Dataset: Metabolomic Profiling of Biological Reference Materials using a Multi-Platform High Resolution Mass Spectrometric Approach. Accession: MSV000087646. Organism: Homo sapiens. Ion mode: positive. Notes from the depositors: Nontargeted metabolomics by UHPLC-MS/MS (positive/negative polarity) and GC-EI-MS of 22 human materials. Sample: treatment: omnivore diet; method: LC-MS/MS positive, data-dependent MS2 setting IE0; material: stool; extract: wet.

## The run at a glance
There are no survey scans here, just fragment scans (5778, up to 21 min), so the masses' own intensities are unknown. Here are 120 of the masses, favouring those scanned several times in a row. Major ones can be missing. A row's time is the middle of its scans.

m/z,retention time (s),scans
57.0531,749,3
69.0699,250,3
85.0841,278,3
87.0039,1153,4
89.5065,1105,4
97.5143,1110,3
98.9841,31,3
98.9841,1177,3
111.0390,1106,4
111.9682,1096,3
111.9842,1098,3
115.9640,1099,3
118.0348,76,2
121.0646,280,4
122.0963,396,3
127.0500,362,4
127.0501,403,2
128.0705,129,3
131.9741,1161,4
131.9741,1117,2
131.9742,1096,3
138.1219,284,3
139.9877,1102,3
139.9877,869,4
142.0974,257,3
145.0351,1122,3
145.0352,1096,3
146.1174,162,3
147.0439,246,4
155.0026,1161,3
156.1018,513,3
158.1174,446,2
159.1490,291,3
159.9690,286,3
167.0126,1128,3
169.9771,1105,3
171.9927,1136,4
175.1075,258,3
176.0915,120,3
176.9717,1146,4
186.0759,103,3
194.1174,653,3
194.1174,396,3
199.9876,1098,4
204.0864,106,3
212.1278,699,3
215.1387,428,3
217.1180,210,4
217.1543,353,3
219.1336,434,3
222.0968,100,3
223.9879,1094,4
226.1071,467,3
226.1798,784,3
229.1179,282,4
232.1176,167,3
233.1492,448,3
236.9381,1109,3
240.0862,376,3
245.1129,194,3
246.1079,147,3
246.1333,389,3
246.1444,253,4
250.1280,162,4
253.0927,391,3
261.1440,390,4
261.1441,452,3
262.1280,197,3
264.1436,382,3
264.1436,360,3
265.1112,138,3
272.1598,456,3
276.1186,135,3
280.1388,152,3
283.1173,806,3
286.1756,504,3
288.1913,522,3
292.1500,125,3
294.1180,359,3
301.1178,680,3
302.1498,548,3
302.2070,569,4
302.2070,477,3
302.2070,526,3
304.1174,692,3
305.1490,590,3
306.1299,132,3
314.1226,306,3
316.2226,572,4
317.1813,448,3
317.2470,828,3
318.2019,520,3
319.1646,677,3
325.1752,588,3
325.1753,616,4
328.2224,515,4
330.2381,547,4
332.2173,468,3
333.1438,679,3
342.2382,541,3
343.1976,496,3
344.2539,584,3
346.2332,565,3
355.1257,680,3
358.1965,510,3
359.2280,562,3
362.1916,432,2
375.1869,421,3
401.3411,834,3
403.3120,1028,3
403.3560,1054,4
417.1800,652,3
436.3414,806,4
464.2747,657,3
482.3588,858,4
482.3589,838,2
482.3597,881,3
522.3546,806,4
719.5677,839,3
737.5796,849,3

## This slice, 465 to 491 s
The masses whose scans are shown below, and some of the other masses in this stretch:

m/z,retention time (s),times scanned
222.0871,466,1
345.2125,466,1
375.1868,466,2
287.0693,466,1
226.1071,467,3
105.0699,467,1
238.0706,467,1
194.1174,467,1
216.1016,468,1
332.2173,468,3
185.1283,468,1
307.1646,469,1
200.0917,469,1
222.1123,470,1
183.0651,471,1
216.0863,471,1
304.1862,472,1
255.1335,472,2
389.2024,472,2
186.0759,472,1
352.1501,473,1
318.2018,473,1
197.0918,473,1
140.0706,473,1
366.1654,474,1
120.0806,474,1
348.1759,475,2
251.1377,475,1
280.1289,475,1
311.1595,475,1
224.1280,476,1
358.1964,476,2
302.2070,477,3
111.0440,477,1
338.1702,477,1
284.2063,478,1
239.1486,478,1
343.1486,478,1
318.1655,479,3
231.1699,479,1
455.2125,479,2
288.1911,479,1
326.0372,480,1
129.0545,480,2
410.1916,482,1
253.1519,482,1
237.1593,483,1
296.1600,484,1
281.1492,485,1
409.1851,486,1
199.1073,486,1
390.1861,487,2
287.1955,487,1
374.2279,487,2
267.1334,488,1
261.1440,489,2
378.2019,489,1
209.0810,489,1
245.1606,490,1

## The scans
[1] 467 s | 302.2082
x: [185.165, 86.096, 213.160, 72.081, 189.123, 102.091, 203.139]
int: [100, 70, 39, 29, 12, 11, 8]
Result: [M+H]+ of C14H27N3O4; a weak lead is Ile-Val-Ala, CCC(C)C(N)C(=O)NC(C(=O)NC(C)C(=O)O)C(C)C or something close to it.
Candidates for C14H27N3O4 [M+H]+, with the chance of each: Ile-Val-Ala, CCC(C)C(N)C(=O)NC(C(=O)NC(C)C(=O)O)C(C)C 0.24 | Val-Ile-Ala, CCC(C)C(NC(=O)C(N)C(C)C)C(=O)NC(C)C(=O)O 0.04 | Leu-Val-Ala, CC(C)CC(N)C(=O)NC(C(=O)NC(C)C(=O)O)C(C)C 0.03 | none of these 0.69
Assigned peaks: 72.081 C4H10N+ | 86.096 C5H12N+ | 102.091 C5H12NO+ | 185.165 C10H21N2O+ | 189.123 C8H17N2O3+ | 203.139 C9H19N2O3+ loss of C5H9NO | 213.160 C11H21N2O2+ loss of C3H7NO2

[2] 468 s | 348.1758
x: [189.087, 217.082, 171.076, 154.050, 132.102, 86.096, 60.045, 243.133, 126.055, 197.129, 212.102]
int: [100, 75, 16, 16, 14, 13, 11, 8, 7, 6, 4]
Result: Ion C14H26N3O7+, likely [M+H]+ of C14H25N3O7; structure open. Class: Carboxylic acids and derivatives.
Candidates for C14H25N3O7 [M+H]+, with the chance of each: Ser-Glu-Leu, CC(C)CC(NC(=O)C(CCC(=O)O)NC(=O)C(N)CO)C(=O)O 0.24 | Ser-Glu-Ile, CCC(C)C(NC(=O)C(CCC(=O)O)NC(=O)C(N)CO)C(=O)O 0.07 | none of these 0.69
Assigned peaks: 60.045 C2H6NO+ | 86.096 C5H12N+ | 126.055 C6H8NO2+ | 132.102 C6H14NO2+ | 154.050 C7H8NO3+ | 171.076 C7H11N2O3+ | 189.087 C7H13N2O4+ | 197.129 C10H17N2O2+ | 212.102 C9H14N3O3+ | 217.082 C8H13N2O5+ | 243.133 C11H19N2O4+

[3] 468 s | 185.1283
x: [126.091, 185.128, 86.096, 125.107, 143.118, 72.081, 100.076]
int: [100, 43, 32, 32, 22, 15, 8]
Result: Composition C9H17N2O2+; not identified further.
Assigned peaks: 72.081 C4H10N+ | 86.096 C5H12N+ loss of C4H5NO2 | 100.076 C5H10NO+ loss of C4H7NO | 125.107 C7H13N2+ loss of C2H4O2 | 126.091 C7H12NO+ loss of C2H5NO | 143.118 C7H15N2O+ loss of C2H2O | 185.128 C9H17N2O2+ (precursor)

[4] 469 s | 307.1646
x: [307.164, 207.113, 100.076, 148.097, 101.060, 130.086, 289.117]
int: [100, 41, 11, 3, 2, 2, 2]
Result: Candidate ion formulas, none certain: C16H23N2O4+ 0.88. The first would be C16H22N2O4 as [M+H]+. Assuming C16H23N2O4+: assigned product ions: 207.113 C11H15N2O2+, 148.097 C6H14NO3+, 130.086 C6H12NO2+, 101.060 C5H9O2+, 100.076 C5H10NO+. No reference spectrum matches.

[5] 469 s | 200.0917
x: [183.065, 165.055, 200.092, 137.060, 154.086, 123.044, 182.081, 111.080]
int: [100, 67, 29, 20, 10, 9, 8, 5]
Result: Composition C9H14NO4+; not identified further.
Assigned peaks: 111.080 C7H11O+ loss of C2H3NO3 | 123.044 C7H7O2+ loss of C2H7NO2 | 137.060 C8H9O2+ loss of CH5NO2 | 154.086 C8H12NO2+ loss of CH2O2 | 165.055 C9H9O3+ loss of H2O + NH3 | 182.081 C9H12NO3+ loss of H2O | 183.065 C9H11O4+ loss of NH3 | 200.092 C9H14NO4+ (precursor)

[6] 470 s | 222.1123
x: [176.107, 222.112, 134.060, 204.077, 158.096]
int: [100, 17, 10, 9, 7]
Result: Tentatively 2-(2-oxopropylamino)-3-phenylpropanoic acid, CC(=O)CNC(Cc1ccccc1)C(=O)O (C12H15NO3, [M+H]+).
Candidates for C12H15NO3 [M+H]+, with the chance of each: 2-(2-oxopropylamino)-3-phenylpropanoic acid, CC(=O)CNC(Cc1ccccc1)C(=O)O 0.54 | none of these 0.46
Assigned peaks: 134.060 C8H8NO+ loss of C4H8O2 | 158.096 C11H12N+ loss of CH2O2 + H2O | 176.107 C11H14NO+ loss of CH2O2 | 222.112 C12H16NO3+ (precursor)

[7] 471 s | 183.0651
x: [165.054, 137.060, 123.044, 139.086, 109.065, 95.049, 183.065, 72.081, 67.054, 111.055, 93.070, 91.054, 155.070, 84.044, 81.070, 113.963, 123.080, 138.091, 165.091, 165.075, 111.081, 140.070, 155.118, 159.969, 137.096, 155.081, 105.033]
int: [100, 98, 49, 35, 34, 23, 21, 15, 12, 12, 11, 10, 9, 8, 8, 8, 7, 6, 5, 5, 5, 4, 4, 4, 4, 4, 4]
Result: Composition C9H11O4+; not identified further.
Assigned peaks: 67.054 C5H7+ | 81.070 C6H9+ | 91.054 C7H7+ loss of C2H4O4 | 93.070 C7H9+ loss of C2H2O4 | 95.049 C6H7O+ loss of C3H4O3 | 105.033 C7H5O+ loss of C2H6O3 | 109.065 C7H9O+ loss of C2H2O3 | 111.081 C7H11O+ loss of C2O3 | 123.044 C7H7O2+ loss of C2H4O2 | 137.060 C8H9O2+ loss of CH2O2 | 155.070 C8H11O3+ loss of CO | 165.054 C9H9O3+ loss of H2O | 183.065 C9H11O4+ (precursor)

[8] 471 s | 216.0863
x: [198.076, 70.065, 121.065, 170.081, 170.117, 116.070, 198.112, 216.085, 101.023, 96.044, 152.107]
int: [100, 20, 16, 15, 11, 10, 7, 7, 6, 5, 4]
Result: [M+H]+ of C9H13NO5, probably Succinyl-L-proline, O=C(O)CCC(=O)N1CCCC1C(=O)O. Class: Carboxylic acids and derivatives.
Candidates for C9H13NO5 [M+H]+, with the chance of each: Succinyl-L-proline, O=C(O)CCC(=O)N1CCCC1C(=O)O 0.78 | none of these 0.22
Assigned peaks: 70.065 C4H8N+ pyrrolinium (proline/pyrrolidine immonium) | 96.044 C5H6NO+ | 101.023 C4H5O3+ | 116.070 C5H10NO2+ | 121.065 C8H9O+ loss of CH5NO4 | 170.081 C8H12NO3+ loss of CH2O2 | 198.076 C9H12NO4+ loss of H2O | 216.085 C9H14NO5+ (precursor)

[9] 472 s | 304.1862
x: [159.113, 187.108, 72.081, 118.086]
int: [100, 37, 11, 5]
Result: [M+H]+ of C13H25N3O5; a weak lead is Ser-Val-Val, CC(C)C(NC(=O)C(NC(=O)C(N)CO)C(C)C)C(=O)O or something close to it. Class: Polypeptides.
Assigned peaks: 72.081 C4H10N+ | 118.086 C5H12NO2+ | 159.113 C7H15N2O2+ | 187.108 C8H15N2O3+

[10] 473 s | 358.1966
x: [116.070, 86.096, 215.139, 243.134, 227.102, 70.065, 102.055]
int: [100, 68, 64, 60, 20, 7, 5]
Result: [M+H]+ of C16H27N3O6; a weak lead is Ile-Glu-Pro, CCC(C)C(N)C(=O)NC(CCC(=O)O)C(=O)N1CCCC1C(=O)O or something close to it. Class: Carboxylic acids and derivatives.
Candidates for C16H27N3O6 [M+H]+, with the chance of each: Ile-Glu-Pro, CCC(C)C(N)C(=O)NC(CCC(=O)O)C(=O)N1CCCC1C(=O)O 0.26 | Leu-Glu-Pro, CC(C)CC(N)C(=O)NC(CCC(=O)O)C(=O)N1CCCC1C(=O)O 0.08 | none of these 0.66
Assigned peaks: 70.065 C4H8N+ | 86.096 C5H12N+ | 102.055 C4H8NO2+ | 116.070 C5H10NO2+ | 215.139 C10H19N2O3+ | 227.102 C10H15N2O4+ | 243.134 C11H19N2O4+

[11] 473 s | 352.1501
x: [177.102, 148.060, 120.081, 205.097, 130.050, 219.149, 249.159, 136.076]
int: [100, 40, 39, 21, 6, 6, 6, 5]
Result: Composition C16H22N3O6+; not identified further.
Assigned peaks: 120.081 C8H10N+ | 130.050 C5H8NO3+ | 136.076 C8H10NO+ | 148.060 C5H10NO4+ | 177.102 C10H13N2O+ | 205.097 C11H13N2O2+ | 219.149 C13H19N2O+ | 249.159 C14H21N2O2+

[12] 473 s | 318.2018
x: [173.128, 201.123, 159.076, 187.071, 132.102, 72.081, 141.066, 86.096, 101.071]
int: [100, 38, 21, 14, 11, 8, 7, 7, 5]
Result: Ion C14H28N3O5+, likely [M+H]+ of C14H27N3O5; structure open.
Candidates for C14H27N3O5 [M+H]+, with the chance of each: Thr-Val-Val, CC(C)C(NC(=O)C(NC(=O)C(N)C(C)O)C(C)C)C(=O)O 0.16 | Ser-Leu-Val, CC(C)CC(NC(=O)C(N)CO)C(=O)NC(C(=O)O)C(C)C 0.03 | none of these 0.81
Assigned peaks: 72.081 C4H10N+ | 86.096 C5H12N+ | 101.071 C4H9N2O+ | 132.102 C6H14NO2+ | 141.066 C6H9N2O2+ | 159.076 C6H11N2O3+ | 173.128 C8H17N2O2+ | 187.071 C7H11N2O4+ | 201.123 C9H17N2O3+

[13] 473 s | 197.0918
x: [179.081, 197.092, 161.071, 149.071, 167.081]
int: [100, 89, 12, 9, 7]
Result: Composition C9H13N2O3+; not identified further.
Assigned peaks: 149.071 C8H9N2O+ loss of CH4O2 | 161.071 C9H9N2O+ loss of 2 H2O | 167.081 C8H11N2O2+ loss of CH2O | 179.081 C9H11N2O2+ loss of H2O | 197.092 C9H13N2O3+ (precursor)

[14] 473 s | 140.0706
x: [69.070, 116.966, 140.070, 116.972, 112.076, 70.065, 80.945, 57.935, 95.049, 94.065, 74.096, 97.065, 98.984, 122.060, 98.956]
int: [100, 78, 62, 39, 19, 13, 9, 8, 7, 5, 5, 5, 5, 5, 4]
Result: Best ion formula, uncertain: C7H10NO2+.
Assigned peaks: 69.070 C5H9+ loss of C2HNO2 | 70.065 C4H8N+ loss of C3H2O2 | 94.065 C6H8N+ loss of CH2O2 | 95.049 C6H7O+ loss of CH3NO | 97.065 C6H9O+ loss of HNCO | 112.076 C6H10NO+ loss of CO | 122.060 C7H8NO+ loss of H2O | 140.070 C7H10NO2+ (precursor)

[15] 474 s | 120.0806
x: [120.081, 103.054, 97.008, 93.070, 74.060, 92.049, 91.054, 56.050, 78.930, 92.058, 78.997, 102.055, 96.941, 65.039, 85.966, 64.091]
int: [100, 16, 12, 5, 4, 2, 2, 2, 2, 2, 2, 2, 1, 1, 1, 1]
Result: Composition C8H10N+; not identified further. Possibly formed in the source.
Assigned peaks: 56.050 C3H6N+ loss of C5H4 | 65.039 C5H5+ loss of C3H5N | 91.054 C7H7+ loss of CH3N | 92.049 C6H6N+ loss of C2H4 | 93.070 C7H9+ loss of HCN | 103.054 C8H7+ loss of NH3 | 120.081 C8H10N+ (precursor)

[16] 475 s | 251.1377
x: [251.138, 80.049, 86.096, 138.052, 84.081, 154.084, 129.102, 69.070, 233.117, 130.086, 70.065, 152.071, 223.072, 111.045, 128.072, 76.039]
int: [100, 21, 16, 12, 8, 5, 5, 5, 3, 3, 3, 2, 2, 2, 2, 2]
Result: Best ion formula, uncertain: C13H19N2O3+. A better scan would help confirm this.
Candidates for C13H19N2O3 [M]+, with the chance of each: O=C(O)CNC(=O)CCCCC[n+]1ccccc1 (in silico) 0.12 | none of these 0.88
Assigned peaks: 69.070 C5H9+ | 70.065 C4H8N+ | 76.039 C2H6NO2+ | 80.049 C5H6N+ | 84.081 C5H10N+ | 86.096 C5H12N+ | 111.045 C6H7O2+ | 129.102 C6H13N2O+ | 130.086 C6H12NO2+ | 152.071 C8H10NO2+ loss of C5H9NO | 251.138 C13H19N2O3+ (precursor)

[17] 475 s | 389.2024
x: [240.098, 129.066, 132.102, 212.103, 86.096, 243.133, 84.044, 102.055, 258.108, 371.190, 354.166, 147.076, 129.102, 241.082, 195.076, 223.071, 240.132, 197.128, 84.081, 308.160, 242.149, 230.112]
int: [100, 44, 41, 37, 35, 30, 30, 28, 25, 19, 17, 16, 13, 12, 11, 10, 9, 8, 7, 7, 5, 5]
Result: [M+H]+ of C16H28N4O7; a weak lead is Glu-Gln-Leu, CC(C)CC(NC(=O)C(CCC(N)=O)NC(=O)C(N)CCC(=O)O)C(=O)O or something close to it.
Candidates for C16H28N4O7 [M+H]+, with the chance of each: Glu-Gln-Leu, CC(C)CC(NC(=O)C(CCC(N)=O)NC(=O)C(N)CCC(=O)O)C(=O)O 0.24 | Glu-Gln-Ile, CCC(C)C(NC(=O)C(CCC(N)=O)NC(=O)C(N)CCC(=O)O)C(=O)O 0.06 | Gln-Glu-Leu, CC(C)CC(NC(=O)C(CCC(=O)O)NC(=O)C(N)CCC(N)=O)C(=O)O 0.03 | none of these 0.67
Assigned peaks: 84.044 C4H6NO+ | 84.081 C5H10N+ | 86.096 C5H12N+ | 102.055 C4H8NO2+ | 129.066 C5H9N2O2+ | 129.102 C6H13N2O+ | 132.102 C6H14NO2+ | 147.076 C5H11N2O3+ | 195.076 C9H11N2O3+ | 197.128 C10H17N2O2+ | 212.103 C9H14N3O3+ | 230.112 C9H16N3O4+ | 240.098 C10H14N3O4+ | 241.082 C10H13N2O5+ | 242.149 C11H20N3O3+ | 243.133 C11H19N2O4+ | 258.108 C10H16N3O5+ | 308.160 C15H22N3O4+ | 354.166 C16H24N3O6+ loss of H2O + NH3

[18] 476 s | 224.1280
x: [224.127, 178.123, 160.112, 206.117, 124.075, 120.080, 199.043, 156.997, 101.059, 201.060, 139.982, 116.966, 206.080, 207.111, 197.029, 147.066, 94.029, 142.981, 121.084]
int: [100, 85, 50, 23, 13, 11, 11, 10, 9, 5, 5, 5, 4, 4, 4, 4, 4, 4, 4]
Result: Composition C12H18NO3+; not identified further.
Assigned peaks: 94.029 C5H4NO+ | 101.059 C5H9O2+ | 120.080 C8H10N+ | 124.075 C7H10NO+ | 160.112 C11H14N+ loss of CH2O2 + H2O | 178.123 C11H16NO+ loss of CH2O2 | 206.117 C12H16NO2+ loss of H2O | 224.127 C12H18NO3+ (precursor)

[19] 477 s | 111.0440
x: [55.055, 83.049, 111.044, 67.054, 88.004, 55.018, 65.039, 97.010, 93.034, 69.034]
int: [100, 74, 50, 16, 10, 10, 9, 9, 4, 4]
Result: Ion C6H7O2+, likely [M+H]+ of C6H6O2; structure open.
Candidates for C6H6O2 [M+H]+, with the chance of each: 2-Furanacetaldehyde, O=CCc1ccco1 0.22 | Hydroquinone, Oc1ccc(O)cc1 0.05 | Resorcinol, Oc1cccc(O)c1 0.04 | 2-(furan-3-yl)acetaldehyde, O=CCc1ccoc1 0.03 | none of these 0.66
Assigned peaks: 55.018 C3H3O+ loss of C3H4O | 55.055 C4H7+ loss of C2O2 | 65.039 C5H5+ loss of CH2O2 | 67.054 C5H7+ loss of CO2 | 69.034 C4H5O+ loss of C2H2O | 83.049 C5H7O+ loss of CO | 93.034 C6H5O+ loss of H2O | 111.044 C6H7O2+ (precursor)

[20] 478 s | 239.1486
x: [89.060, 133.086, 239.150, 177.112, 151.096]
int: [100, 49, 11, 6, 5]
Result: Composition C10H23O6+; not identified further. Possibly formed in the source.
Assigned peaks: 89.060 C4H9O2+ | 133.086 C6H13O3+ | 151.096 C6H15O4+ loss of C4H8O2 | 177.112 C8H17O4+ loss of C2H6O2 | 239.150 C10H23O6+ (precursor)

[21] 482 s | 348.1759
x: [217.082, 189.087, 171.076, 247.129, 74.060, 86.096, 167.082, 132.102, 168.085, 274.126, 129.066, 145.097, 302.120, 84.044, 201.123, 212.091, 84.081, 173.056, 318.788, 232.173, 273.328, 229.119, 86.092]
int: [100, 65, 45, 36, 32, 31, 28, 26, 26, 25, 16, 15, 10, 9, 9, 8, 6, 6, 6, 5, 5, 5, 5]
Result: Ion C14H26N3O7+, likely [M+H]+ of C14H25N3O7; structure open. Class: Polypeptides.
Assigned peaks: 74.060 C3H8NO+ | 84.044 C4H6NO+ | 84.081 C5H10N+ | 86.096 C5H12N+ | 129.066 C5H9N2O2+ | 132.102 C6H14NO2+ | 145.097 C6H13N2O2+ | 167.082 C8H11N2O2+ | 171.076 C7H11N2O3+ | 173.056 C6H9N2O4+ | 189.087 C7H13N2O4+ | 201.123 C9H17N2O3+ | 212.091 C10H14NO4+ | 217.082 C8H13N2O5+ | 229.119 C10H17N2O4+ | 247.129 C10H19N2O5+

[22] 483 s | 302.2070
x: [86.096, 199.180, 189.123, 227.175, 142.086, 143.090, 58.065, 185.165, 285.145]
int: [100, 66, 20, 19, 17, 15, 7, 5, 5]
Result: Ion C14H28N3O4+, likely [M+H]+ of C14H27N3O4; structure open.
Assigned peaks: 58.065 C3H8N+ | 86.096 C5H12N+ | 142.086 C7H12NO2+ | 185.165 C10H21N2O+ | 189.123 C8H17N2O3+ | 199.180 C11H23N2O+ | 227.175 C12H23N2O2+ loss of C2H5NO2

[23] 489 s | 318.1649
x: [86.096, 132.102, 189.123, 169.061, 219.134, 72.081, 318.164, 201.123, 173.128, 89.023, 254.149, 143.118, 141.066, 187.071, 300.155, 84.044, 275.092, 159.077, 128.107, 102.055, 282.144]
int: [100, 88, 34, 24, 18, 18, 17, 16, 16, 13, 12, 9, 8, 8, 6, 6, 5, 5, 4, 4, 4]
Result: Ion C13H24N3O6+, likely [M+H]+ of C13H23N3O6; structure open. Class: Carboxylic acids and derivatives.
Candidates for C13H23N3O6 [M+H]+, with the chance of each: Glu-Gly-Leu, CC(C)CC(NC(=O)CNC(=O)C(N)CCC(=O)O)C(=O)O 0.16 | Glu-Gly-Ile, CCC(C)C(NC(=O)CNC(=O)C(N)CCC(=O)O)C(=O)O 0.08 | none of these 0.76
Assigned peaks: 72.081 C4H10N+ | 84.044 C4H6NO+ | 86.096 C5H12N+ | 89.023 C3H5O3+ | 102.055 C4H8NO2+ | 128.107 C7H14NO+ | 132.102 C6H14NO2+ | 141.066 C6H9N2O2+ | 143.118 C7H15N2O+ | 159.077 C6H11N2O3+ | 169.061 C7H9N2O3+ | 173.128 C8H17N2O2+ | 187.071 C7H11N2O4+ | 189.123 C8H17N2O3+ | 201.123 C9H17N2O3+ | 219.134 C9H19N2O4+ loss of C4H5NO2 | 254.149 C12H20N3O3+ loss of CH2O2 + H2O | 282.144 C13H20N3O4+ loss of 2 H2O | 300.155 C13H22N3O5+ loss of H2O | 318.164 C13H24N3O6+ (precursor)

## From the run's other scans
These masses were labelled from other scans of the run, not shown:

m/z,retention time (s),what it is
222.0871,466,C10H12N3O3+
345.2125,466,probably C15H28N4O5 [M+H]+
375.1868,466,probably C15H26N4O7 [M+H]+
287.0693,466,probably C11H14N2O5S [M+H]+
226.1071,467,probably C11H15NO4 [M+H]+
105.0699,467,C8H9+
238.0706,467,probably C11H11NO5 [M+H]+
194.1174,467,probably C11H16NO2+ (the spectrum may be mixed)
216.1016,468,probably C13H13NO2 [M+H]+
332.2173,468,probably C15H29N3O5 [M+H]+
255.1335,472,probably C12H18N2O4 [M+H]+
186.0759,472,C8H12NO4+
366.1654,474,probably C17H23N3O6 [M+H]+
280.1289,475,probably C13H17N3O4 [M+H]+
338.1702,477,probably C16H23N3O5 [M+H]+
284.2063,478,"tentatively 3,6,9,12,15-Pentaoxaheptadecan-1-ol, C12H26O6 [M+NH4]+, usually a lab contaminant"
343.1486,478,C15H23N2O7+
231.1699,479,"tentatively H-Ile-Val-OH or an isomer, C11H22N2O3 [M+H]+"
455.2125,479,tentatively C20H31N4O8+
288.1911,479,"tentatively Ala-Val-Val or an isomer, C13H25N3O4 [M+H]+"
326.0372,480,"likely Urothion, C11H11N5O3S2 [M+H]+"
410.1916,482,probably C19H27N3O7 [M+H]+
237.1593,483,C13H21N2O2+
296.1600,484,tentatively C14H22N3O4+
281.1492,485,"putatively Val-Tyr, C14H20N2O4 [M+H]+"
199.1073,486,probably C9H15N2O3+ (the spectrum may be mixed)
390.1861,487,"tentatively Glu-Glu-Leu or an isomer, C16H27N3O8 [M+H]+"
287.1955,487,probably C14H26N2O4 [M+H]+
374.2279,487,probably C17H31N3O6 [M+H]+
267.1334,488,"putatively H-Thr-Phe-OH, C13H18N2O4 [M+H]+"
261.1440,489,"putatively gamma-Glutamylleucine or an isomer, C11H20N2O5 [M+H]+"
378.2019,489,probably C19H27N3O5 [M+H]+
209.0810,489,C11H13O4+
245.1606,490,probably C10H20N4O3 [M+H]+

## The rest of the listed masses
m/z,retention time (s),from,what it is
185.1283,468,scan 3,C9H17N2O2+
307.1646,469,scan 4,unassigned
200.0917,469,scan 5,C9H14NO4+
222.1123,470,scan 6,"tentatively 2-(2-oxopropylamino)-3-phenylpropanoic acid, C12H15NO3 [M+H]+"
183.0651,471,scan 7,C9H11O4+
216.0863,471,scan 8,"likely Succinyl-L-proline, C9H13NO5 [M+H]+"
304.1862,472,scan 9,"tentatively Ser-Val-Val or an isomer, C13H25N3O5 [M+H]+"
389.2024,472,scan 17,"tentatively Glu-Gln-Leu or an isomer, C16H28N4O7 [M+H]+"
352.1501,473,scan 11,C16H22N3O6+
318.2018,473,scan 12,probably C14H27N3O5 [M+H]+
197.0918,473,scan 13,C9H13N2O3+
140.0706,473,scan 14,tentatively C7H10NO2+
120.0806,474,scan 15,C8H10N+
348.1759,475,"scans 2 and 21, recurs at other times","probably C14H25N3O7 [M+H]+ (perhaps background, or a peak's tail)"
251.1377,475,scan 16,tentatively C13H19N2O3+
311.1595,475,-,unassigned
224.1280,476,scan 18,C12H18NO3+
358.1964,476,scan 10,"tentatively Ile-Glu-Pro or an isomer, C16H27N3O6 [M+H]+"
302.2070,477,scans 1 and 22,"tentatively Ile-Val-Ala or an isomer, C14H27N3O4 [M+H]+"
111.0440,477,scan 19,probably C6H6O2 [M+H]+
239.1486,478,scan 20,C10H23O6+
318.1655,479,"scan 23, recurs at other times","probably C13H23N3O6 [M+H]+ (perhaps background, or a peak's tail)"
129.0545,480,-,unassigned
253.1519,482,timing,probably [M+Na]+ of the molecule that gives 231.1699 (tentatively H-Ile-Val-OH or an isomer)
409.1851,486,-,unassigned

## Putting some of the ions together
- At 479 s, 2 masses probably come from one molecule, tentatively H-Ile-Val-OH or an isomer (C11H22N2O3): 231.1699 [M+H]+ and 253.1519 [M+Na]+.